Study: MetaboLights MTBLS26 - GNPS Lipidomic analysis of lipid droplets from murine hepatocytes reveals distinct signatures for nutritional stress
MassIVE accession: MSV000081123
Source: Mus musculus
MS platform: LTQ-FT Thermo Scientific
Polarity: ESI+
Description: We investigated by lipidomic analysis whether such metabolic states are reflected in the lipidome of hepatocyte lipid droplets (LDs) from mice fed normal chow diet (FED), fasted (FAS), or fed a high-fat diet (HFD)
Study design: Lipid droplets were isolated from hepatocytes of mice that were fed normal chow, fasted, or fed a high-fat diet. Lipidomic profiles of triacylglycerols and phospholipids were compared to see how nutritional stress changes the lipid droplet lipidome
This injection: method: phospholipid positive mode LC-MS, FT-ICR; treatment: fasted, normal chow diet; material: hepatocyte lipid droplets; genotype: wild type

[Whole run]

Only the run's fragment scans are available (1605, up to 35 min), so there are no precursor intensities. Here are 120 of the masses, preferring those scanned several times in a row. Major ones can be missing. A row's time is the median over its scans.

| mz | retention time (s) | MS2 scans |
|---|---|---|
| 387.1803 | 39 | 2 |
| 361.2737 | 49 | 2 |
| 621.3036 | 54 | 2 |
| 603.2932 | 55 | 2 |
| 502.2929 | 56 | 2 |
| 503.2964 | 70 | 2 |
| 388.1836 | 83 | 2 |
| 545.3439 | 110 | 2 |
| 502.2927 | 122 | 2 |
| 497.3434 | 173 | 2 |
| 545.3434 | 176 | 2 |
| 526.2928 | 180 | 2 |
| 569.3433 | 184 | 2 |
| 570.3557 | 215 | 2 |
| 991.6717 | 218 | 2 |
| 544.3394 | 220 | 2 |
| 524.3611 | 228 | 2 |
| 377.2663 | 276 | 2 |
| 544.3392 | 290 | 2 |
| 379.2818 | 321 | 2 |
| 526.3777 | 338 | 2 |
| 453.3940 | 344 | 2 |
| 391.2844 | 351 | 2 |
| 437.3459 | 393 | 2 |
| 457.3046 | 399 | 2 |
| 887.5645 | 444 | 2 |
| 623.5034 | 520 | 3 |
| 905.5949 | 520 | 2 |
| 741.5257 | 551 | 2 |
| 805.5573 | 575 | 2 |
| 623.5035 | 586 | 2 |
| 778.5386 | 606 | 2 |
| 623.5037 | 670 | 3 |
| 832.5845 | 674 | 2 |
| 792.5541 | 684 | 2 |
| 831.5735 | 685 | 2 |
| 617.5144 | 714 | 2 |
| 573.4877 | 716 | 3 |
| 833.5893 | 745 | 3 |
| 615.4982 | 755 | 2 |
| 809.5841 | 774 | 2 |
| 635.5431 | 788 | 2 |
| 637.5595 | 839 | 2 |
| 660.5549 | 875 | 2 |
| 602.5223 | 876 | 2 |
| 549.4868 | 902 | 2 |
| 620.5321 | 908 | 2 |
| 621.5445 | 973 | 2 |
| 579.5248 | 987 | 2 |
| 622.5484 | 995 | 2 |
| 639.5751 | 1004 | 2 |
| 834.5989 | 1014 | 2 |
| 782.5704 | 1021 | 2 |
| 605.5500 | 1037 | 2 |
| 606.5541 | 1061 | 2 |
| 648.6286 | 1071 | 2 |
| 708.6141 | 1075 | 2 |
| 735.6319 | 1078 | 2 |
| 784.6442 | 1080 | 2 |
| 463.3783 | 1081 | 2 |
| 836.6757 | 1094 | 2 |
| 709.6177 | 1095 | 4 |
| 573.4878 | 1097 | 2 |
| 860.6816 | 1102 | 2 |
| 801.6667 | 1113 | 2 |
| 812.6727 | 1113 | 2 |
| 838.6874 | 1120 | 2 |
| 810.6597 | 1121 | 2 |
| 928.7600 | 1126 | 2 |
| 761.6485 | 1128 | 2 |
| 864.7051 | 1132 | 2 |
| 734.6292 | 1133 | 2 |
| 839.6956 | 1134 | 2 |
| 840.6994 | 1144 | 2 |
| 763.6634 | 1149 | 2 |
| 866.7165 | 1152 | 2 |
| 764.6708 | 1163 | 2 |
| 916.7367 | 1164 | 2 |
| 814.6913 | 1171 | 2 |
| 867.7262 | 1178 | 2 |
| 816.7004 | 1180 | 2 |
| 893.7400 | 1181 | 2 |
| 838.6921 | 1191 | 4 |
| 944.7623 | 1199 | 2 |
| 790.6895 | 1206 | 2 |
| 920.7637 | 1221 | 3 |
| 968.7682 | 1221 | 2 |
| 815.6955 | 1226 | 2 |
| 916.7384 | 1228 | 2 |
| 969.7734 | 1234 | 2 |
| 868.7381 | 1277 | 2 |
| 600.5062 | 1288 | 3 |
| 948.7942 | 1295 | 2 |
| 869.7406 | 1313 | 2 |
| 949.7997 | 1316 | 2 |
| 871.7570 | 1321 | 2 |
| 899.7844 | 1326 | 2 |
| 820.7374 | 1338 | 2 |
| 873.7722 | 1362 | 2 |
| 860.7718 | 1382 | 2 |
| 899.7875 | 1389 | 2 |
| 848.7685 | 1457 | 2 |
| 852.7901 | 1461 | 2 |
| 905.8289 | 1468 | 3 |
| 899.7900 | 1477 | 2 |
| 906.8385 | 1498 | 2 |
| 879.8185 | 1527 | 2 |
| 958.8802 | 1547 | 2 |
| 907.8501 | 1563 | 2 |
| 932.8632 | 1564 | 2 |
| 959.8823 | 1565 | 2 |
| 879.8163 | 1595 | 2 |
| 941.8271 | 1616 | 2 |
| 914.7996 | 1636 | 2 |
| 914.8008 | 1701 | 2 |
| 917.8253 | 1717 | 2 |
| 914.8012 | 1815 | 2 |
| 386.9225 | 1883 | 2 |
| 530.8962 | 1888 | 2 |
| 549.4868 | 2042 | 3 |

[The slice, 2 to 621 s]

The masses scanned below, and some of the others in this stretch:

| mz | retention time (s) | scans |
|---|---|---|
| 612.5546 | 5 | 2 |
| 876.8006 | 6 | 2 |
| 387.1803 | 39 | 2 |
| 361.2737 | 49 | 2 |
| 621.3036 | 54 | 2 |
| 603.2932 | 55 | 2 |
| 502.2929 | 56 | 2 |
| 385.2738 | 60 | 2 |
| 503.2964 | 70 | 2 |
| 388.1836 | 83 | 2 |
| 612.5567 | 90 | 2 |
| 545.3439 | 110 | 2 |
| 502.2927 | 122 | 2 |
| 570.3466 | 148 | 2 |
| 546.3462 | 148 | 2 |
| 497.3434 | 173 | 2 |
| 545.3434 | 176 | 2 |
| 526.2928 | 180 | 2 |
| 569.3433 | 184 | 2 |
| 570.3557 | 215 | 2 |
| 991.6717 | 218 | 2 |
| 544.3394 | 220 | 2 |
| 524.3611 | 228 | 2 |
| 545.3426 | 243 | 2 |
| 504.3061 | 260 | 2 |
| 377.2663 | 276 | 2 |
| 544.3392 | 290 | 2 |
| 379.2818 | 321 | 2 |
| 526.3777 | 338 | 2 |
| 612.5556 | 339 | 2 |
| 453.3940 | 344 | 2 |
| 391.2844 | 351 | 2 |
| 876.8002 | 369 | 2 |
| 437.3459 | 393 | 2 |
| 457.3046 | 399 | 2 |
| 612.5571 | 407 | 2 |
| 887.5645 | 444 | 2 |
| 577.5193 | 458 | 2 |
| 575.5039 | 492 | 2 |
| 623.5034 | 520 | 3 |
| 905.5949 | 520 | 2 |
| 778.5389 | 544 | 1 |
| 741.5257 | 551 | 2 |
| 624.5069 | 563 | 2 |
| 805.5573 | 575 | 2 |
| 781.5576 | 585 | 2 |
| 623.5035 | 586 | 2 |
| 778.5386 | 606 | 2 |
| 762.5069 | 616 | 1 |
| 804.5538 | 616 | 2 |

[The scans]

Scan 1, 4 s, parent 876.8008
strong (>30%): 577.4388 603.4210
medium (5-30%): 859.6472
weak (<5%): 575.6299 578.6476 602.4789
Best ion formula, uncertain: C55H106NO6+. Much of the strong signal is not assigned to this ion.

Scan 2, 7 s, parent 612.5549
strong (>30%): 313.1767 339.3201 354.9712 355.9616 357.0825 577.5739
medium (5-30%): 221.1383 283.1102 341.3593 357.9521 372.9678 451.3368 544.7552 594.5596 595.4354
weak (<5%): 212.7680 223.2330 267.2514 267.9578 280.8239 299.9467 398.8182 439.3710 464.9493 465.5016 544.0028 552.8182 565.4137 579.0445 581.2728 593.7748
Best ion formula, uncertain: C37H74NO5+. This scan alone may not settle the call. Much of the strong signal is not assigned to this ion.

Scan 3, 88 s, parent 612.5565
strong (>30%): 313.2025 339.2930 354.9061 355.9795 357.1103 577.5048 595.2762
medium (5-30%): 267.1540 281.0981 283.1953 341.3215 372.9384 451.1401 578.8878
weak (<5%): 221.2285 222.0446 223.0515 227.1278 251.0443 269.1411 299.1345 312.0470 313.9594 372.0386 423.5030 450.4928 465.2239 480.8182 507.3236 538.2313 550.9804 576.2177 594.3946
Best ion formula, uncertain: C37H74NO5+. Much of the strong signal is not assigned to this ion.

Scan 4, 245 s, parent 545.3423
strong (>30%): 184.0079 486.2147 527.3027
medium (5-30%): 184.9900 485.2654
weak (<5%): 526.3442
Best ion formula, uncertain: C28H51NO7P+. What was isolated is the M+1 isotope of that ion.

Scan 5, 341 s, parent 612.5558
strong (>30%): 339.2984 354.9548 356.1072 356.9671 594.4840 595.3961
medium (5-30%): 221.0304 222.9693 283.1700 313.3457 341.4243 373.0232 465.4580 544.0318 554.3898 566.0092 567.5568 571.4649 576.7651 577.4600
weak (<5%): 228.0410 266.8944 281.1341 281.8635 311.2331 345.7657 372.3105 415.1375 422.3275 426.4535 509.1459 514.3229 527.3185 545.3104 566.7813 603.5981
Best ion formula, uncertain: C37H74NO5+. This scan alone may not settle the call. Much of the strong signal is not assigned to this ion.

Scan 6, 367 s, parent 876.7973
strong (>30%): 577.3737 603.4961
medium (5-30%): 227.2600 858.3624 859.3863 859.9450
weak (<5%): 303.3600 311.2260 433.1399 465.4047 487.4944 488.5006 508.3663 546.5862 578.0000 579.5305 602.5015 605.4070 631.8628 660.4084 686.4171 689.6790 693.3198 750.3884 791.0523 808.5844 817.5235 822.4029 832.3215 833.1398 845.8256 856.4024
Best ion formula, uncertain: C55H106NO6+. Much of the strong signal is not assigned to this ion.

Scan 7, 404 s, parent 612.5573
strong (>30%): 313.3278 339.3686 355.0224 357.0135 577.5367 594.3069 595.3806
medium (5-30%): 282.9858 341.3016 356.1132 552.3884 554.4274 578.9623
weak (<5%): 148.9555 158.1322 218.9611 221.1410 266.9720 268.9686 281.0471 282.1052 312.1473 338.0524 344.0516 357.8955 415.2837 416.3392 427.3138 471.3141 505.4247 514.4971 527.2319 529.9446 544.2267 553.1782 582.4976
Best ion formula, uncertain: C37H74NO5+. Much of the strong signal is not assigned to this ion.

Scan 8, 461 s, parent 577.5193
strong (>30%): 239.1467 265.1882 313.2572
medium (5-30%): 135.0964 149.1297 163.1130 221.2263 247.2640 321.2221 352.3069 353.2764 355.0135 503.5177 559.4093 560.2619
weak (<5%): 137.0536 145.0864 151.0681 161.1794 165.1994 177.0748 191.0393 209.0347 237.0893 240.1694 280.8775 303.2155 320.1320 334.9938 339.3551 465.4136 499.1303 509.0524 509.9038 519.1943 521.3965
Best ion formula, uncertain: C37H69O4+. Much of the strong signal is not assigned to this ion.

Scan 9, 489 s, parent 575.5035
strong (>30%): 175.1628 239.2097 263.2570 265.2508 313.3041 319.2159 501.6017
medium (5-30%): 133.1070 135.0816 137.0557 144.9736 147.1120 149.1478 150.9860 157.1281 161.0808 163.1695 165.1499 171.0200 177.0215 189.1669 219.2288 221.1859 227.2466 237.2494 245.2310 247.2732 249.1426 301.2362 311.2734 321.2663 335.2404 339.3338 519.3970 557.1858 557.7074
Best ion formula, uncertain: C37H67O4+. Much of the strong signal is not assigned to this ion.

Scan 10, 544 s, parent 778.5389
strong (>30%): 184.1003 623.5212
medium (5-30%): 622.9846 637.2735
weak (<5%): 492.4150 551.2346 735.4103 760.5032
Best ion formula, uncertain: C44H77NO8P+.

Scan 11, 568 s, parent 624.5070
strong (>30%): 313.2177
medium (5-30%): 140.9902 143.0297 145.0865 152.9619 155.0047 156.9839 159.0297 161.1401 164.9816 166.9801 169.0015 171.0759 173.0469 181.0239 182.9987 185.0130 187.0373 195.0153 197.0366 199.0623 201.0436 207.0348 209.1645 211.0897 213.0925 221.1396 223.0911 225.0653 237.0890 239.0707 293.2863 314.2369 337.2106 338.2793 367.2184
Best ion formula, uncertain: C41H67O4+. What was isolated is the M+1 isotope of that ion.

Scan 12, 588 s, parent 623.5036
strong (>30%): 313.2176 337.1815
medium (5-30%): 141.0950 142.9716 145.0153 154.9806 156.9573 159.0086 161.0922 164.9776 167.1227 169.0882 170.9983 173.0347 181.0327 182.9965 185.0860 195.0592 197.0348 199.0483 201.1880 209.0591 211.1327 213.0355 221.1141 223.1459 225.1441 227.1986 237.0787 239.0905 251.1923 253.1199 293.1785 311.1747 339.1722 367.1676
Best ion formula, uncertain: C41H67O4+. This scan alone may not settle the call. Much of the strong signal is not assigned to this ion.

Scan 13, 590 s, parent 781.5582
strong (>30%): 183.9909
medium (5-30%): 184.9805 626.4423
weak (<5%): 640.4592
Best ion formula, uncertain: C44H79NO8P+. What was isolated is the M+1 isotope of that ion.

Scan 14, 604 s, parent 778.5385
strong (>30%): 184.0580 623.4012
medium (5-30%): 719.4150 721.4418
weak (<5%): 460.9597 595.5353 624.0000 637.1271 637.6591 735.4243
Best ion formula, uncertain: C44H77NO8P+. This scan alone may not settle the call.
Annotated peaks: m/z 623.4012 C35H60O7P+

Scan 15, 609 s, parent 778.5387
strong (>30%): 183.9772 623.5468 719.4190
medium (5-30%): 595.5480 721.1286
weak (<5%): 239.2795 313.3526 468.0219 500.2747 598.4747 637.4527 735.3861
Best ion formula, uncertain: C44H77NO8P+. This scan alone may not settle the call.
Annotated peaks: m/z 595.5480 C41H71O2+

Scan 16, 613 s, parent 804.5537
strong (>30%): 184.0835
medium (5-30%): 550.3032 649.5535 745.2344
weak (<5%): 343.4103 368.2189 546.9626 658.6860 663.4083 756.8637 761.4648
Best ion formula, uncertain: C46H79NO8P+. This scan alone may not settle the call. Much of the strong signal is not assigned to this ion.

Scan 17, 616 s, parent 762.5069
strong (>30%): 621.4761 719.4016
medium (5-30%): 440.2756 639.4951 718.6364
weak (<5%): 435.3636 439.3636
Best ion formula, uncertain: C41H74NNaO8P+.

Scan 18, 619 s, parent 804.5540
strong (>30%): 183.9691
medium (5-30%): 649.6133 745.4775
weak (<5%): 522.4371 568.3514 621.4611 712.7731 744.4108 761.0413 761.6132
Best ion formula, uncertain: C46H79NO8P+. This scan alone may not settle the call. Much of the strong signal is not assigned to this ion.

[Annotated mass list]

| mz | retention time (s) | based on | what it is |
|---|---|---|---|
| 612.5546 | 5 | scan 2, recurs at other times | tentatively C37H74NO5+ (the spectrum may be mixed) (perhaps background, or a peak's tail) |
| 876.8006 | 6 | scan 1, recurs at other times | tentatively C55H106NO6+ (the spectrum may be mixed) (perhaps background, or a peak's tail) |
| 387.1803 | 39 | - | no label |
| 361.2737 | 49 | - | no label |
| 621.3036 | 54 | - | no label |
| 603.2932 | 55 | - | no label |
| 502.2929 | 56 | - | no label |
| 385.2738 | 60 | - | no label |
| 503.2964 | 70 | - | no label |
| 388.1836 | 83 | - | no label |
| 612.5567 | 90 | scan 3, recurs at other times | tentatively C37H74NO5+ (the spectrum may be mixed) (perhaps background, or a peak's tail) |
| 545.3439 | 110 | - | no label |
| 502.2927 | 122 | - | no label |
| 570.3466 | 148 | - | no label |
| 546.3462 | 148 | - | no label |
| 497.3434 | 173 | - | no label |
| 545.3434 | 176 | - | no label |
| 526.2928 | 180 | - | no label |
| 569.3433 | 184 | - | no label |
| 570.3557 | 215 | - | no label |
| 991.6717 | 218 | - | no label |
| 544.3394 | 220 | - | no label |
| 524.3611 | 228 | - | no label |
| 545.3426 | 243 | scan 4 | perhaps an isotope peak of C28H51NO7P+ |
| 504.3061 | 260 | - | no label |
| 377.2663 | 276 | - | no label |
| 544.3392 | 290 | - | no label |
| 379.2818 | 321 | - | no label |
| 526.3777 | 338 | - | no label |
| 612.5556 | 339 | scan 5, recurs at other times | tentatively C37H74NO5+ (the spectrum may be mixed) (perhaps background, or a peak's tail) |
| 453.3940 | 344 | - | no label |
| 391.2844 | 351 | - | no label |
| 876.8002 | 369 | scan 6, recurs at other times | tentatively C55H106NO6+ (the spectrum may be mixed) (perhaps background, or a peak's tail) |
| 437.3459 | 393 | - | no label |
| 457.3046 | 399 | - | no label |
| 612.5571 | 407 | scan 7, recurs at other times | tentatively C37H74NO5+ (the spectrum may be mixed) (perhaps background, or a peak's tail) |
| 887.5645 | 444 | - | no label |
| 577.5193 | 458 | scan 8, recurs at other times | tentatively C37H69O4+ (the spectrum may be mixed) (perhaps background, or a peak's tail) |
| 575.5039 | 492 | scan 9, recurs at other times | tentatively C37H67O4+ (the spectrum may be mixed) (perhaps background, or a peak's tail) |
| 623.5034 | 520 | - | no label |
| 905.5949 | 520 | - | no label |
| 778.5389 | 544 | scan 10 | tentatively C44H77NO8P+ |
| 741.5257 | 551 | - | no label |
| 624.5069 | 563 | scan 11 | perhaps an isotope peak of C41H67O4+ |
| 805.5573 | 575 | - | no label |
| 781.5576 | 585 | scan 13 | perhaps an isotope peak of C44H79NO8P+ |
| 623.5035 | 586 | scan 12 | tentatively C41H67O4+ (the spectrum may be mixed) |
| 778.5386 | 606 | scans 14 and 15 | tentatively C44H77NO8P+ |
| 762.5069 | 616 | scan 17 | tentatively C41H74NNaO8P+ |
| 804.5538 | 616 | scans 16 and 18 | tentatively C46H79NO8P+ (the spectrum may be mixed) |